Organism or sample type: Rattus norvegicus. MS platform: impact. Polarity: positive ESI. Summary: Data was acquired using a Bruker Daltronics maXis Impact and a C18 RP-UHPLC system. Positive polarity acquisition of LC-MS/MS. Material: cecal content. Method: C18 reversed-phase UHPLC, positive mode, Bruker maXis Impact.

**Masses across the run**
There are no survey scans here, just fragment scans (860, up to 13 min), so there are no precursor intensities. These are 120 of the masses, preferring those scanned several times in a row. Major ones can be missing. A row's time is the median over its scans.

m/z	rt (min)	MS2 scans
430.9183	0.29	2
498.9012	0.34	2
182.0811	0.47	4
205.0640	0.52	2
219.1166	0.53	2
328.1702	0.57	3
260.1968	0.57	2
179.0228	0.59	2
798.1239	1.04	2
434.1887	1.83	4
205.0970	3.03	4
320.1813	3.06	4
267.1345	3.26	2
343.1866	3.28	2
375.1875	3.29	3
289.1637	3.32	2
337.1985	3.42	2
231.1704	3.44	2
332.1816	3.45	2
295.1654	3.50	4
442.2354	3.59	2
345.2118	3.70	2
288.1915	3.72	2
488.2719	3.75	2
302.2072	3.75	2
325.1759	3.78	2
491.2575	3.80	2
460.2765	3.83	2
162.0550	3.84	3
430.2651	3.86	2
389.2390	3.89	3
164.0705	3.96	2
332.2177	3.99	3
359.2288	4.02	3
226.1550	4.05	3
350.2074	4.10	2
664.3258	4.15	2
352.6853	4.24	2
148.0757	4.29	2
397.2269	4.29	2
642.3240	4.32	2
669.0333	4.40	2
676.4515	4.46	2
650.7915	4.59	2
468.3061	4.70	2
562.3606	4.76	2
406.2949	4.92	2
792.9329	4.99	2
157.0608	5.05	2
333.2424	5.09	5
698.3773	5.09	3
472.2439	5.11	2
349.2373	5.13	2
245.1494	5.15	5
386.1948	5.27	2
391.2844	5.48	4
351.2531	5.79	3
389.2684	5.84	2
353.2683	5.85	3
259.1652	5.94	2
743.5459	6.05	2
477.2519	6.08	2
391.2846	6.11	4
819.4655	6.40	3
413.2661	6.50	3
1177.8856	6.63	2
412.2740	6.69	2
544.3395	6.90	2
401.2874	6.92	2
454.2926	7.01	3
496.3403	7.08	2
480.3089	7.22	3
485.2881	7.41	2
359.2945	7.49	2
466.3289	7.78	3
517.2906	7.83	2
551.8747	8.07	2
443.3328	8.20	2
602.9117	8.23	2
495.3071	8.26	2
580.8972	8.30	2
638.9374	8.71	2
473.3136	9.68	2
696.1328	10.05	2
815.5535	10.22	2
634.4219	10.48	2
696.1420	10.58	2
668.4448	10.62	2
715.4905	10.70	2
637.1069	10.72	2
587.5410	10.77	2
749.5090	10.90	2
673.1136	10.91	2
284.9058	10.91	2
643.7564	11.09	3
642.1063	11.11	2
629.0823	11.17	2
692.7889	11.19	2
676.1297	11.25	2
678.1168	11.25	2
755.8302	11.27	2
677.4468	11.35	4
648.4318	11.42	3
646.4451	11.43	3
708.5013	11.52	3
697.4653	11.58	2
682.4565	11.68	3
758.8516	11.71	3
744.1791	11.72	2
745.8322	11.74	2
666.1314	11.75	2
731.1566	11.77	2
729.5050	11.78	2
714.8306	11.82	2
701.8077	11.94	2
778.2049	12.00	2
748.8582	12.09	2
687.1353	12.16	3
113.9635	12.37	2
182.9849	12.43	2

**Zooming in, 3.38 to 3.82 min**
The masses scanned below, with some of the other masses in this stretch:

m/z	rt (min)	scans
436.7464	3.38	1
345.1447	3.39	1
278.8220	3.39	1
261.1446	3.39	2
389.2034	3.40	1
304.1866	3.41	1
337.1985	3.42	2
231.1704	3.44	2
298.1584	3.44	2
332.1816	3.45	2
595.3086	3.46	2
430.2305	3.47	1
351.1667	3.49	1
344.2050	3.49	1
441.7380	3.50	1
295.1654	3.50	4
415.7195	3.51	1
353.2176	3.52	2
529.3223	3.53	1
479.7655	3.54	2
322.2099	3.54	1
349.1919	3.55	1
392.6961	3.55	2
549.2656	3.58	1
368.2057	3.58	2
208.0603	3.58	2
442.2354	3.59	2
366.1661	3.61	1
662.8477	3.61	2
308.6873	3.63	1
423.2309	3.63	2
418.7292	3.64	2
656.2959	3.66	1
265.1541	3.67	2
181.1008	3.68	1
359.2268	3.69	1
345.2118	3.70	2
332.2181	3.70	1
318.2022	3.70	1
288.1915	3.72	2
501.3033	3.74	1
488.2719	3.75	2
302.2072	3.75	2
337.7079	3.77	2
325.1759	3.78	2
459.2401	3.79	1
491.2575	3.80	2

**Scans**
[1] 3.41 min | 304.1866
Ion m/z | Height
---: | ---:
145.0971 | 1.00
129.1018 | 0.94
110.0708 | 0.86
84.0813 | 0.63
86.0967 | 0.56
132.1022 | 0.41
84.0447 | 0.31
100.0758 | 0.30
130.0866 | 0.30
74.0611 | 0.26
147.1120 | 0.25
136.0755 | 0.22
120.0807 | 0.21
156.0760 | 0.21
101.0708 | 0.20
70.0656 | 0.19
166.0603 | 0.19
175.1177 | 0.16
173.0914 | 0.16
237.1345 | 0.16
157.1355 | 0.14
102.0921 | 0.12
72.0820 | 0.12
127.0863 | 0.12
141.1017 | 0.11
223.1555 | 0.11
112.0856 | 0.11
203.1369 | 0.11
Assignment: Ion C13H26N3O5+, likely [M+H]+ of C13H25N3O5; structure open.
Assigned peaks: 173.0914 C7H13N2O3+; 166.0603 C7H8N3O2+; 156.0760 C6H10N3O2+; 147.1120 C6H15N2O2+; 145.0971 C6H13N2O2+; 141.1017 C7H13N2O+; 136.0755 C8H10NO+; 132.1022 C6H14NO2+; 130.0866 C6H12NO2+; 129.1018 C6H13N2O+; 127.0863 C6H11N2O+; 120.0807 C8H10N+; 110.0708 C5H8N3+; 102.0921 C5H12NO+; 101.0708 C4H9N2O+; 100.0758 C5H10NO+; 86.0967 C5H12N+; 84.0813 C5H10N+; 84.0447 C4H6NO+; 70.0656 C4H8N+
Structure candidates for C13H25N3O5 [M+H]+, most likely first: Thr-Ala-Leu, CC(C)CC(NC(=O)C(C)NC(=O)C(N)C(C)O)C(=O)O 7%; Thr-Ala-Ile, CCC(C)C(NC(=O)C(C)NC(=O)C(N)C(C)O)C(=O)O 6%; something else 87%

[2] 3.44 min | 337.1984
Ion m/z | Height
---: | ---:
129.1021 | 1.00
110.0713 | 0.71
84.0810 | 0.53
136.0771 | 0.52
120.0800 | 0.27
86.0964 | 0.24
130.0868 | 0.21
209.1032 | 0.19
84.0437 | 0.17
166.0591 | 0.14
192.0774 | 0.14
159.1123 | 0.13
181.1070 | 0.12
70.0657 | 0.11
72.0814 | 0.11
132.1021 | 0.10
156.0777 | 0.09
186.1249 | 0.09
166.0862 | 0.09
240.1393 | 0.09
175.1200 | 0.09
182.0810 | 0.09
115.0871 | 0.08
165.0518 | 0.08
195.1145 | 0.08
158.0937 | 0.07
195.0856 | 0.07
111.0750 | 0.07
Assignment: Small ions: 159.1123 C7H15N2O2+, 132.1021 C6H14NO2+, 129.1021 C6H13N2O+, 115.0871 C5H11N2O+, 110.0713 C5H8N3+, 86.0964 C5H12N+, 84.0810 C5H10N+, 70.0657 C4H8N+. Possible markers: 110.0713 (histidine immonium), 86.0964 (leucine or isoleucine immonium), 84.0810 (lysine or pipecolate immonium). No formula scored well. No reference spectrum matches.

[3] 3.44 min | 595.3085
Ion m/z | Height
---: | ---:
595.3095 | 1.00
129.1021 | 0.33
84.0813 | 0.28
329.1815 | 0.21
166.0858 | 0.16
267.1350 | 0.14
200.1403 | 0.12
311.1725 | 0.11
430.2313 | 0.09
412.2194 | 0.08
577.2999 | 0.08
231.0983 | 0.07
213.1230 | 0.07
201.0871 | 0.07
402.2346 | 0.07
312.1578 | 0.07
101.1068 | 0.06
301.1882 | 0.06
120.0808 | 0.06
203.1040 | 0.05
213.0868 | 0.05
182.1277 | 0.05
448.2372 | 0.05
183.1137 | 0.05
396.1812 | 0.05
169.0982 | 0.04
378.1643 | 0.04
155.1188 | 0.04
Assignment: Ion C27H43N6O9+, likely [M+H]+ of C27H42N6O9; structure open. Likely class: Carboxylic acids and derivatives.
Assigned peaks: 595.3095 C27H43N6O9+ precursor; 577.2999 C27H41N6O8+; 412.2194 C18H30N5O6+; 402.2346 C17H32N5O6+; 312.1578 C17H20N4O2+•; 311.1725 C16H25NO5+•; 267.1350 C14H15N6+; 213.1230 C10H17N2O3+; 213.0868 C9H13N2O4+; 203.1040 C9H11N6+; 201.0871 C8H13N2O4+; 183.1137 C9H15N2O2+; 182.1277 C7H14N6+•; 166.0858 C9H12NO2+; 155.1188 C8H15N2O+; 129.1021 C6H13N2O+; 120.0808 C8H10N+; 101.1068 C5H13N2+; 84.0813 C5H10N+
Structure candidates for C27H42N6O9 [M+H]+, most likely first: CC(NC(=O)C(N)CCCCN)C(=O)NC(CCC(=O)O)C(=O)NC(C(=O)NC(Cc1ccccc1)C(=O)O)C(C)O (in silico) 19%; something else 81%

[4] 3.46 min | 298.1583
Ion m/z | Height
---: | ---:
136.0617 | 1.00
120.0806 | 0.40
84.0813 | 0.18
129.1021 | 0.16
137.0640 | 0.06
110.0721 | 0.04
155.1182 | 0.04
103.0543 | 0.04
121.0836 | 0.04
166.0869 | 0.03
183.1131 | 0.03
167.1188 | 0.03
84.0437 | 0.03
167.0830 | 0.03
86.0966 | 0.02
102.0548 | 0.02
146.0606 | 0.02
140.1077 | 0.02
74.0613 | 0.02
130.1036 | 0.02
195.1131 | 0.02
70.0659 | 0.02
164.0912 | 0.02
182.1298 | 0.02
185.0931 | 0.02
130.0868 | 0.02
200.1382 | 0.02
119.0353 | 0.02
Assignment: Small ions: 129.1021 C6H13N2O+, 120.0806 C8H10N+, 84.0813 C5H10N+. Possible markers: 120.0806 (phenylalanine immonium), 84.0813 (lysine or pipecolate immonium). No formula scored well. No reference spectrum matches.

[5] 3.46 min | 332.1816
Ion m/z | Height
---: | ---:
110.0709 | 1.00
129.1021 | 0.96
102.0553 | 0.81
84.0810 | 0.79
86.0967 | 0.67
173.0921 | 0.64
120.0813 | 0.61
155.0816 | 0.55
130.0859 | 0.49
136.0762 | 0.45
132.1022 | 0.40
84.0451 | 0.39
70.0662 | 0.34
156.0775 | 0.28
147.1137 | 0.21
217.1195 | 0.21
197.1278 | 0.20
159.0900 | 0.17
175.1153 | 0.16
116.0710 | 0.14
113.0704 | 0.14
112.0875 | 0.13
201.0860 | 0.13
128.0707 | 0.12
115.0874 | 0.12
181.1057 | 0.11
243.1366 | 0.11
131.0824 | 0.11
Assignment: Ion C14H26N3O6+, likely [M+H]+ of C14H25N3O6; structure open.
Assigned peaks: 243.1366 C14H17N3O+•; 201.0860 C8H13N2O4+; 197.1278 C10H17N2O2+; 173.0921 C7H13N2O3+; 156.0775 C6H10N3O2+; 155.0816 C7H11N2O2+; 147.1137 C6H15N2O2+; 136.0762 C8H10NO+; 132.1022 C6H14NO2+; 131.0824 C5H11N2O2+; 130.0859 C6H12NO2+; 129.1021 C6H13N2O+; 128.0707 C6H10NO2+; 120.0813 C8H10N+; 116.0710 C5H10NO2+; 115.0874 C5H11N2O+; 113.0704 C5H9N2O+; 112.0875 C5H10N3+; 110.0709 C5H8N3+; 102.0553 C4H8NO2+; 86.0967 C5H12N+; 84.0810 C5H10N+; 84.0451 C4H6NO+

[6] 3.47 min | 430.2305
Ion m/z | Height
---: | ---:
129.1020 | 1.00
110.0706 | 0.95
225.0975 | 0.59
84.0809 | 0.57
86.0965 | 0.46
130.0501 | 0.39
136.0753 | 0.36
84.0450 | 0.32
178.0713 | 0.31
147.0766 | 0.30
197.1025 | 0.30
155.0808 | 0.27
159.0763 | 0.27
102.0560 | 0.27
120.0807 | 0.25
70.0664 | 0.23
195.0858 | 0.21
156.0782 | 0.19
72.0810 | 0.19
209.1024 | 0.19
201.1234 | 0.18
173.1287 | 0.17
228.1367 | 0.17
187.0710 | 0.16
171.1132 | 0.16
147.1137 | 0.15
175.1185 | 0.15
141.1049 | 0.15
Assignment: Small ions: 173.1287 C8H17N2O2+, 171.1132 C8H15N2O2+, 159.0763 C6H11N2O3+, 147.0766 C5H11N2O3+, 136.0753 C8H10NO+, 130.0501 C5H8NO3+, 129.1020 C6H13N2O+, 120.0807 C8H10N+, 86.0965 C5H12N+, 84.0809 C5H10N+, 72.0810 C4H10N+. Possible markers: 136.0753 (tyrosine immonium), 120.0807 (phenylalanine immonium), 86.0965 (leucine or isoleucine immonium). No formula scored well. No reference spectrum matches.

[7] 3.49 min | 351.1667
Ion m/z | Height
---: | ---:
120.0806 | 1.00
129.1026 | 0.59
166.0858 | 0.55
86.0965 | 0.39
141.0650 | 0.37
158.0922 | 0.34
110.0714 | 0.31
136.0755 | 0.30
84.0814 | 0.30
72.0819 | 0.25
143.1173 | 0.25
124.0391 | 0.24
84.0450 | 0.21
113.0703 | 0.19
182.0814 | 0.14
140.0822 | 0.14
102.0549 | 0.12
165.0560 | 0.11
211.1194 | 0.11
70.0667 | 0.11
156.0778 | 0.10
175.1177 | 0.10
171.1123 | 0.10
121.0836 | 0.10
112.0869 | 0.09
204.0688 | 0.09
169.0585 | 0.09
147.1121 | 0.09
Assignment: Ion C16H23N4O5+, likely [M+H]+ of C16H22N4O5; structure open.
Assigned peaks: 211.1194 C9H15N4O2+; 182.0814 C9H12NO3+; 171.1123 C8H15N2O2+; 166.0858 C9H12NO2+; 158.0922 C6H12N3O2+; 147.1121 C6H15N2O2+; 143.1173 C7H15N2O+; 141.0650 C6H9N2O2+; 140.0822 C6H10N3O+; 136.0755 C8H10NO+; 129.1026 C6H13N2O+; 124.0391 C6H6NO2+; 120.0806 C8H10N+; 113.0703 C5H9N2O+; 112.0869 C5H10N3+; 110.0714 C5H8N3+; 102.0549 C4H8NO2+; 86.0965 C5H12N+; 84.0814 C5H10N+; 84.0450 C4H6NO+
Structure candidates for C16H22N4O5 [M+H]+, most likely first: Asn-Ala-Phe, CC(NC(=O)C(N)CC(N)=O)C(=O)NC(Cc1ccccc1)C(=O)O 16%; Ala-Asn-Phe, CC(N)C(=O)NC(CC(N)=O)C(=O)NC(Cc1ccccc1)C(=O)O 3%; something else 81%

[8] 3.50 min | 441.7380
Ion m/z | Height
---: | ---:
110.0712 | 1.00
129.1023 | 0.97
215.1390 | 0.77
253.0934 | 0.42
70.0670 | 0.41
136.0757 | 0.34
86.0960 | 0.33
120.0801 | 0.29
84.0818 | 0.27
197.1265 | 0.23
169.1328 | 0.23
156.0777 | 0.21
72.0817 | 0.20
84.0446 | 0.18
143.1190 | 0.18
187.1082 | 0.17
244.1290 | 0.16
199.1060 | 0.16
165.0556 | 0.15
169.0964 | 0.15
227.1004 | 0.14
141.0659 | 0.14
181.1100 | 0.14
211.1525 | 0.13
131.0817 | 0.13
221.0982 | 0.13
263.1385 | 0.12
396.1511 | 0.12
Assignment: Small ions: 141.0659 C6H9N2O2+, 136.0757 C8H10NO+, 131.0817 C5H11N2O2+, 129.1023 C6H13N2O+, 110.0712 C5H8N3+, 86.0960 C5H12N+, 84.0446 C4H6NO+. Possible markers: 136.0757 (tyrosine immonium), 110.0712 (histidine immonium), 86.0960 (leucine or isoleucine immonium). No formula scored well. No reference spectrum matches.

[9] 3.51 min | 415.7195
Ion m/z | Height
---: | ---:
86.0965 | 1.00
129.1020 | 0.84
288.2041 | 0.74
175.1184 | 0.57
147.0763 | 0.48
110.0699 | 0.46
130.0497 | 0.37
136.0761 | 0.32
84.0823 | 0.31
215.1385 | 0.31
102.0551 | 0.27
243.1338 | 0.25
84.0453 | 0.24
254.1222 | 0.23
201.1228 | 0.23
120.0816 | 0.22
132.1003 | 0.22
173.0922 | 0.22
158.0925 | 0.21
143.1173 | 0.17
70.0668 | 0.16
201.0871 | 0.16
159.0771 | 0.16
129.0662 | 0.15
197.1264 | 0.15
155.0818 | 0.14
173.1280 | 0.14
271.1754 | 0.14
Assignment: Small ions: 173.0922 C7H13N2O3+, 158.0925 C6H12N3O2+, 155.0818 C7H11N2O2+, 147.0763 C5H11N2O3+, 136.0761 C8H10NO+, 130.0497 C5H8NO3+, 129.1020 C6H13N2O+, 129.0662 C5H9N2O2+, 102.0551 C4H8NO2+, 86.0965 C5H12N+. Possible markers: 136.0761 (tyrosine immonium), 86.0965 (leucine or isoleucine immonium). No formula scored well. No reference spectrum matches.

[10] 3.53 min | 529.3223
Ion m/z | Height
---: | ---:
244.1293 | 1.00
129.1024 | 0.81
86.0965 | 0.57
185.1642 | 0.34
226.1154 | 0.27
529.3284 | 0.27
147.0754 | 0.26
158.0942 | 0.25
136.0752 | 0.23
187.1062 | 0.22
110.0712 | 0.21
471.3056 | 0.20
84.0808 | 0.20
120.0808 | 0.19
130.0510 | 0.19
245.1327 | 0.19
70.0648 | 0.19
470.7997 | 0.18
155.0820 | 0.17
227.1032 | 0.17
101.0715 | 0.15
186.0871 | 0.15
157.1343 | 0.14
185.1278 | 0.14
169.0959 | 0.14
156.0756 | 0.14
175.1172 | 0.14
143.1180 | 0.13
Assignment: Small ions: 155.0820 C7H11N2O2+, 143.1180 C7H15N2O+, 136.0752 C8H10NO+, 129.1024 C6H13N2O+, 120.0808 C8H10N+, 110.0712 C5H8N3+, 101.0715 C4H9N2O+, 86.0965 C5H12N+, 84.0808 C5H10N+, 70.0648 C4H8N+. Possible markers: 136.0752 (tyrosine immonium), 120.0808 (phenylalanine immonium), 110.0712 (histidine immonium). No formula scored well. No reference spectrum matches.

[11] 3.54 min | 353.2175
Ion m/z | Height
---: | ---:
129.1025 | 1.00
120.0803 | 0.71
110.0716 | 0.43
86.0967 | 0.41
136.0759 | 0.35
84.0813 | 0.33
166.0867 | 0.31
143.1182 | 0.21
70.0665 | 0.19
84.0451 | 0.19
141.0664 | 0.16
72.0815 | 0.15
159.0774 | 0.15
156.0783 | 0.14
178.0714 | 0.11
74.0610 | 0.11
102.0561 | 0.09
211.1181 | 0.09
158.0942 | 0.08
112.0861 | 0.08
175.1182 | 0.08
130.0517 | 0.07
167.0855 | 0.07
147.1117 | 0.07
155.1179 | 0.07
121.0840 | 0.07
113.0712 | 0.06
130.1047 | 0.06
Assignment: Small ions: 166.0867 C9H12NO2+, 155.1179 C8H15N2O+, 143.1182 C7H15N2O+, 141.0664 C6H9N2O2+, 136.0759 C8H10NO+, 129.1025 C6H13N2O+, 120.0803 C8H10N+, 113.0712 C5H9N2O+, 110.0716 C5H8N3+, 86.0967 C5H12N+, 84.0813 C5H10N+. Possible markers: 136.0759 (tyrosine immonium), 120.0803 (phenylalanine immonium), 110.0716 (histidine immonium). No formula scored well. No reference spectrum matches.

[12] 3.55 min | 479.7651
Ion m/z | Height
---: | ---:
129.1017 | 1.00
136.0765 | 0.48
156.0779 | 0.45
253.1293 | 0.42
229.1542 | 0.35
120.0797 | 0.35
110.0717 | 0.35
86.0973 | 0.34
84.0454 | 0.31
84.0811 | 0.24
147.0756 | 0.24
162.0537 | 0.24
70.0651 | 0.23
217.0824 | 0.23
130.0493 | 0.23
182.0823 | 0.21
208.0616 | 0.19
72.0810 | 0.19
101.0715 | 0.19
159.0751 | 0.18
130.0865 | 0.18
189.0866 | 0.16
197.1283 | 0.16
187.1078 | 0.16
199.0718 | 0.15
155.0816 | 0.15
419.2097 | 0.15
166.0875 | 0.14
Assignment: Small ions: 155.0816 C7H11N2O2+, 130.0865 C6H12NO2+, 130.0493 C5H8NO3+, 129.1017 C6H13N2O+, 84.0811 C5H10N+, 72.0810 C4H10N+, 70.0651 C4H8N+. Possible markers: 84.0811 (lysine or pipecolate immonium), 70.0651 (proline immonium). No formula scored well. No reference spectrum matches.

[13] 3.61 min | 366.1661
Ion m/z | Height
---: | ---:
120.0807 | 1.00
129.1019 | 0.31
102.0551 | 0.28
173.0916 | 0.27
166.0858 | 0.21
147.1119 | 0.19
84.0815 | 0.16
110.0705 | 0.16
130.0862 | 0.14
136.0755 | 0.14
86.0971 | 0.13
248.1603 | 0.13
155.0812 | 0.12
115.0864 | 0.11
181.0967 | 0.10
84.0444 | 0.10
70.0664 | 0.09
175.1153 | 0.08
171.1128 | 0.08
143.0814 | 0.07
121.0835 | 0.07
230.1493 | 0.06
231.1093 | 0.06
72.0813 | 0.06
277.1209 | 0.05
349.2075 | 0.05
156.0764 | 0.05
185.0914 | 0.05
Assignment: Tentatively Ala-Phe-Glu, CC(N)C(=O)NC(Cc1ccccc1)C(=O)NC(CCC(=O)O)C(=O)O or a related isomer (C17H23N3O6, [M+H]+).
Assigned peaks: 230.1493 C10H20N3O3+; 185.0914 C8H13N2O3+; 181.0967 C9H13N2O2+; 173.0916 C7H13N2O3+; 171.1128 C8H15N2O2+; 166.0858 C9H12NO2+; 156.0764 C6H10N3O2+; 155.0812 C7H11N2O2+; 147.1119 C6H15N2O2+; 143.0814 C6H11N2O2+; 136.0755 C8H10NO+; 130.0862 C6H12NO2+; 129.1019 C6H13N2O+; 120.0807 C8H10N+; 115.0864 C5H11N2O+; 110.0705 C5H8N3+; 102.0551 C4H8NO2+; 86.0971 C5H12N+; 84.0815 C5H10N+; 84.0444 C4H6NO+; 72.0813 C4H10N+

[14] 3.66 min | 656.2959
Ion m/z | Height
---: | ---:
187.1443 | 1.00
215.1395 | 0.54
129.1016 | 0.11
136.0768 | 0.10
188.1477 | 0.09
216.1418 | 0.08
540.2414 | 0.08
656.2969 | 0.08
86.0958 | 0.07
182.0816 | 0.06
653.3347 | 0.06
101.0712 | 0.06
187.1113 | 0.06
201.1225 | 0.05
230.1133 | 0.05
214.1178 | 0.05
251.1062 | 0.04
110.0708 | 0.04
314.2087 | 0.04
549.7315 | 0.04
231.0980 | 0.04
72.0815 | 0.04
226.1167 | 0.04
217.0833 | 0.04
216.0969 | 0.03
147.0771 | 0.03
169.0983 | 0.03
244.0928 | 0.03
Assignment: Small ions: 101.0712 C4H9N2O+, 86.0958 C5H12N+. No formula scored well. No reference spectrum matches.

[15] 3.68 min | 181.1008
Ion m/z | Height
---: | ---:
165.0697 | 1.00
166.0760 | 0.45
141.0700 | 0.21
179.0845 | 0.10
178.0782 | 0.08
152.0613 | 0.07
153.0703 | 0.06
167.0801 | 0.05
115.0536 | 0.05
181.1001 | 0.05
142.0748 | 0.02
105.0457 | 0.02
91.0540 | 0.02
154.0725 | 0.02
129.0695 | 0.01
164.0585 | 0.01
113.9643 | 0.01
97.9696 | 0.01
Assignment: Best ion formula, uncertain: C14H13+.
Assigned peaks: 181.1001 C14H13+ precursor; 165.0697 C13H9+; 153.0703 C12H9+; 141.0700 C11H9+; 115.0536 C9H7+
Structure candidates for C14H14O [M+H-H2O]+, most likely first: cyclopropyl(naphthalen-2-yl)methanol, OC(c1ccc2ccccc2c1)C1CC1 7%; 4-naphthalen-2-ylbut-3-en-2-ol, CC(O)C=Cc1ccc2ccccc2c1 6%; something else 87%

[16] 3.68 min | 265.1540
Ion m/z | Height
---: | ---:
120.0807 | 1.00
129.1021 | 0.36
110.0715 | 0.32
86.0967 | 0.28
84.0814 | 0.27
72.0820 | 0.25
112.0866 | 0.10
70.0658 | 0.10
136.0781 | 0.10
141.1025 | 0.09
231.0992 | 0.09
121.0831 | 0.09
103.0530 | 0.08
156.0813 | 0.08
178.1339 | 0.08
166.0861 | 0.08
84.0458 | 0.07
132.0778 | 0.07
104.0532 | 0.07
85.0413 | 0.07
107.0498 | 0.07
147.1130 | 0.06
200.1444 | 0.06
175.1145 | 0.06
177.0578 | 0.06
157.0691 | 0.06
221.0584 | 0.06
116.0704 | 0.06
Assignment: Ion C14H21N2O3+, likely [M+H]+ of C14H20N2O3; structure open. Likely class: Carboxylic acids and derivatives.
Assigned peaks: 166.0861 C9H12NO2+; 156.0813 C11H10N+; 147.1130 C6H15N2O2+; 141.1025 C7H13N2O+; 129.1021 C6H13N2O+; 120.0807 C8H10N+; 116.0704 C5H10NO2+; 107.0498 C7H7O+; 86.0967 C5H12N+; 84.0814 C5H10N+; 70.0658 C4H8N+

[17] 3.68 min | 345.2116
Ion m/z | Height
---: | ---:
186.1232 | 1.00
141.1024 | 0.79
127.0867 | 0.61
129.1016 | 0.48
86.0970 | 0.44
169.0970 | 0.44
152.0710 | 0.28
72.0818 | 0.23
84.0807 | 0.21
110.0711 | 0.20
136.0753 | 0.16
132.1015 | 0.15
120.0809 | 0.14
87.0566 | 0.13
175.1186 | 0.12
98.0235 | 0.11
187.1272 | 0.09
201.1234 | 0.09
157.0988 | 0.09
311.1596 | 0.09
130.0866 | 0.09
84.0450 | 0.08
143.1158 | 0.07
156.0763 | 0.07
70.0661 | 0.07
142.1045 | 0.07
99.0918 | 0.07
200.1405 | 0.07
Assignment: Ion C15H29N4O5+, likely [M+H]+ of C15H28N4O5; structure open.
Assigned peaks: 201.1234 C9H17N2O3+; 186.1232 C8H16N3O2+; 175.1186 C6H15N4O2+; 169.0970 C8H13N2O2+; 156.0763 C6H10N3O2+; 152.0710 C8H10NO2+; 141.1024 C7H13N2O+; 136.0753 C8H10NO+; 132.1015 C6H14NO2+; 130.0866 C6H12NO2+; 129.1016 C6H13N2O+; 127.0867 C6H11N2O+; 120.0809 C8H10N+; 110.0711 C5H8N3+; 99.0918 C5H11N2+; 98.0235 C4H4NO2+; 86.0970 C5H12N+; 84.0807 C5H10N+; 84.0450 C4H6NO+; 70.0661 C4H8N+
Structure candidates for C15H28N4O5 [M+H]+, most likely first: Asn-Val-Leu, CC(C)CC(NC(=O)C(NC(=O)C(N)CC(N)=O)C(C)C)C(=O)O 19%; Asn-Val-Ile, CCC(C)C(NC(=O)C(NC(=O)C(N)CC(N)=O)C(C)C)C(=O)O 5%; something else 76%

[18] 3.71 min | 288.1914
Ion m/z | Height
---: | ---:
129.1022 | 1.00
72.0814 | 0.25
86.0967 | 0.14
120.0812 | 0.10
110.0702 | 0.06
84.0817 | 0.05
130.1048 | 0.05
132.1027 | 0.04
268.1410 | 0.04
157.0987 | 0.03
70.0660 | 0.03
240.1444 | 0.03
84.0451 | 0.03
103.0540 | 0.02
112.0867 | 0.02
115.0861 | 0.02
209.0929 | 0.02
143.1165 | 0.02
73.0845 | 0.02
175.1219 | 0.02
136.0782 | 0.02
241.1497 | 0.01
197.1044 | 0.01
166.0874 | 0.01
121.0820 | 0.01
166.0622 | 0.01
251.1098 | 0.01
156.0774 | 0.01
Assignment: Ion C13H26N3O4+, likely [M+H]+ of C13H25N3O4; structure open. Likely class: Carboxylic acids and derivatives.
Assigned peaks: 132.1027 C6H14NO2+; 129.1022 C6H13N2O+; 120.0812 C8H10N+; 86.0967 C5H12N+; 84.0817 C5H10N+; 72.0814 C4H10N+
Structure candidates for C13H25N3O4 [M+H]+, most likely first: Gly-Val-Leu, CC(C)CC(NC(=O)C(NC(=O)CN)C(C)C)C(=O)O 32%; Gly-Val-Ile, CCC(C)C(NC(=O)C(NC(=O)CN)C(C)C)C(=O)O 7%; something else 61%

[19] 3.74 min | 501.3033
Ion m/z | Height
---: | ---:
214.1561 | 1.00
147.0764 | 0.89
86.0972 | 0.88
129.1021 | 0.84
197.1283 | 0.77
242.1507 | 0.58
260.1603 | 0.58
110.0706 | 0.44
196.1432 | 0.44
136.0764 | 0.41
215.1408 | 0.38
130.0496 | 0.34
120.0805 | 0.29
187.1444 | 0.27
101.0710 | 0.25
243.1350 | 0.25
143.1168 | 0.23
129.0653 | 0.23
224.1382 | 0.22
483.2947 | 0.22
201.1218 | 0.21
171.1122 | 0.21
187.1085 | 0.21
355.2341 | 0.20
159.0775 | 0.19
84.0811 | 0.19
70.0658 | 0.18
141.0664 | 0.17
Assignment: Ion C22H41N6O7+, likely [M+H]+ of C22H40N6O7; structure open. Likely class: Polypeptides.
Assigned peaks: 355.2341 C17H31N4O4+; 260.1603 C11H22N3O4+; 243.1350 C12H15N6+; 242.1507 C11H20N3O3+; 224.1382 C9H16N6O+•; 215.1408 C13H17N3+•; 197.1283 C10H17N2O2+; 196.1432 C8H16N6+•; 187.1444 C9H19N2O2+; 187.1085 C8H15N2O3+; 171.1122 C8H15N2O2+; 147.0764 C5H11N2O3+; 141.0664 C6H9N2O2+; 136.0764 C8H10NO+; 130.0496 C5H8NO3+; 129.1021 C6H13N2O+; 129.0653 C5H9N2O2+; 120.0805 C8H10N+; 110.0706 C5H8N3+; 101.0710 C4H9N2O+; 86.0972 C5H12N+; 84.0811 C5H10N+; 70.0658 C4H8N+

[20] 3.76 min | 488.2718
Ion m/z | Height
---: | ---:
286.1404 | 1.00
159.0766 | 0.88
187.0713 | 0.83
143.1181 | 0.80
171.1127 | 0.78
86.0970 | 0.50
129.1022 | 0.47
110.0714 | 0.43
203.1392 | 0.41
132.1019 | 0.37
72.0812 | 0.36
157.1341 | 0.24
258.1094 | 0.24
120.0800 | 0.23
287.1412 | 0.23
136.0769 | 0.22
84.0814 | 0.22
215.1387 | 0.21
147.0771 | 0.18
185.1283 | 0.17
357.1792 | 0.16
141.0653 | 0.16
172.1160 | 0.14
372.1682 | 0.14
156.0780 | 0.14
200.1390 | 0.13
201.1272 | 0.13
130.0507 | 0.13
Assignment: Ion C21H38N5O8+, likely [M+H]+ of C21H37N5O8; structure open.
Assigned peaks: 372.1682 C20H24N2O5+•; 286.1404 C12H20N3O5+; 215.1387 C10H19N2O3+; 203.1392 C9H19N2O3+; 201.1272 C14H17O+; 200.1390 C9H18N3O2+; 187.0713 C7H11N2O4+; 185.1283 C9H17N2O2+; 171.1127 C8H15N2O2+; 159.0766 C6H11N2O3+; 157.1341 C8H17N2O+; 147.0771 C5H11N2O3+; 143.1181 C7H15N2O+; 141.0653 C6H9N2O2+; 132.1019 C6H14NO2+; 130.0507 C5H8NO3+; 129.1022 C6H13N2O+; 120.0800 C8H10N+; 110.0714 C5H8N3+; 86.0970 C5H12N+; 84.0814 C5H10N+; 72.0812 C4H10N+
Structure candidates for C21H37N5O8 [M+H]+, most likely first: CC(C)CC(NC(=O)C(C)NC(=O)C(CC(=O)O)NC(=O)C(C)NC(=O)C(N)C(C)C)C(=O)O (in silico) 8%; CCC(C)C(NC(=O)C(C)NC(=O)C(CC(=O)O)NC(=O)C(C)NC(=O)C(N)C(C)C)C(=O)O (in silico) 3%; something else 89%

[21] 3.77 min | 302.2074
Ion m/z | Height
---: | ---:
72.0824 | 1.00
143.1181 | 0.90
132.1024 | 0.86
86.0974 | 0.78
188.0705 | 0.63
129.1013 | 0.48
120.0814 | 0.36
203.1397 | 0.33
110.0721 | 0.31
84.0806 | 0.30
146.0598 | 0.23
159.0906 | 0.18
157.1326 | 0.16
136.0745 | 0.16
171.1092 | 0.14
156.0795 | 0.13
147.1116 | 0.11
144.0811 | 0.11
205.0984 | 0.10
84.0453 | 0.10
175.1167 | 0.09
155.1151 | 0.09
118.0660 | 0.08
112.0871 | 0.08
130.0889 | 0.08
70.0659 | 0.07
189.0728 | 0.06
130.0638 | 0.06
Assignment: Ion C14H28N3O4+, likely [M+H]+ of C14H27N3O4; structure open. This scan alone may not settle the call.
Assigned peaks: 203.1397 C9H19N2O3+; 157.1326 C8H17N2O+; 146.0598 C9H8NO+; 144.0811 C10H10N+; 143.1181 C7H15N2O+; 132.1024 C6H14NO2+; 129.1013 C6H13N2O+; 120.0814 C8H10N+; 118.0660 C8H8N+; 112.0871 C5H10N3+; 110.0721 C5H8N3+; 84.0806 C5H10N+; 84.0453 C4H6NO+; 70.0659 C4H8N+
Structure candidates for C14H27N3O4 [M+H]+, most likely first: Ala-Val-Leu, CC(C)CC(NC(=O)C(NC(=O)C(C)N)C(C)C)C(=O)O 17%; Ala-Val-Ile, CCC(C)C(NC(=O)C(NC(=O)C(C)N)C(C)C)C(=O)O 10%; something else 73%

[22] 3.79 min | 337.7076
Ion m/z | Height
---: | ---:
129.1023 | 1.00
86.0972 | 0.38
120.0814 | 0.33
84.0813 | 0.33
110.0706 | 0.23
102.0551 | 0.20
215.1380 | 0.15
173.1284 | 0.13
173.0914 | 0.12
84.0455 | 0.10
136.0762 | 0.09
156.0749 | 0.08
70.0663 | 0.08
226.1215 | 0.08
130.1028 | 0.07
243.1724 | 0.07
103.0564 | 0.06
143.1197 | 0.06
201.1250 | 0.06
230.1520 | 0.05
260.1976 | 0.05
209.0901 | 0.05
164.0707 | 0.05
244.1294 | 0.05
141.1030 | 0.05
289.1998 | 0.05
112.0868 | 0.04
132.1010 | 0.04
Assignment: Small ions: 136.0762 C8H10NO+, 129.1023 C6H13N2O+, 102.0551 C4H8NO2+, 84.0813 C5H10N+. Possible markers: 84.0813 (lysine or pipecolate immonium). No formula scored well. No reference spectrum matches.

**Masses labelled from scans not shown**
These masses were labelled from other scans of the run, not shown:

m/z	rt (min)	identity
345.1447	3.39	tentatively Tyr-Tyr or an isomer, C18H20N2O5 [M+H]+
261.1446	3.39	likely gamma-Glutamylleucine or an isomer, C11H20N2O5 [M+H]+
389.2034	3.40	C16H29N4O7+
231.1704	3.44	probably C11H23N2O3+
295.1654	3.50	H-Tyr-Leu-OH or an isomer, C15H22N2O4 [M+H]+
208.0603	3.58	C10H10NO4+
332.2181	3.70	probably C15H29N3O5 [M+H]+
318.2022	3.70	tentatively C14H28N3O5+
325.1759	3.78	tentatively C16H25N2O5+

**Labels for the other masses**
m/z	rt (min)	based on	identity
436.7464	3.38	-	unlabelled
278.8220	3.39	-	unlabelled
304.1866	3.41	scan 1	probably C13H25N3O5 [M+H]+
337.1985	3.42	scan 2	unlabelled
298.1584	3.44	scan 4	unlabelled
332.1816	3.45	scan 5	probably C14H25N3O6 [M+H]+
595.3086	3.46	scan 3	probably C27H42N6O9 [M+H]+
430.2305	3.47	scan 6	unlabelled
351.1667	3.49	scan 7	probably C16H22N4O5 [M+H]+
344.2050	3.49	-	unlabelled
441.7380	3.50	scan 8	unlabelled
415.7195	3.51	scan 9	unlabelled
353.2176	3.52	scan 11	unlabelled
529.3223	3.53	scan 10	unlabelled
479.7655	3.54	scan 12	unlabelled
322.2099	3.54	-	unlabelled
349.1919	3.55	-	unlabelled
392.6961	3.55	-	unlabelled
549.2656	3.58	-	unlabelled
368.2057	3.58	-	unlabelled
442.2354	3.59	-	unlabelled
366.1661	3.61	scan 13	tentatively Ala-Phe-Glu or an isomer, C17H23N3O6 [M+H]+
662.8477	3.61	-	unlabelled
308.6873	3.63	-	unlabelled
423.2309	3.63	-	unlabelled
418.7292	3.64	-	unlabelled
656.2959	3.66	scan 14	unlabelled
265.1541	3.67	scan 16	probably C14H20N2O3 [M+H]+
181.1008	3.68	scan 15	tentatively C14H13+
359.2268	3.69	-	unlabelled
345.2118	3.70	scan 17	probably C15H28N4O5 [M+H]+
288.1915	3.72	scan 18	probably C13H25N3O4 [M+H]+
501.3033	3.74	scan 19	probably C22H40N6O7 [M+H]+
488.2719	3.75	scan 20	probably C21H37N5O8 [M+H]+
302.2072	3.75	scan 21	probably C14H27N3O4 [M+H]+
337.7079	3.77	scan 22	unlabelled
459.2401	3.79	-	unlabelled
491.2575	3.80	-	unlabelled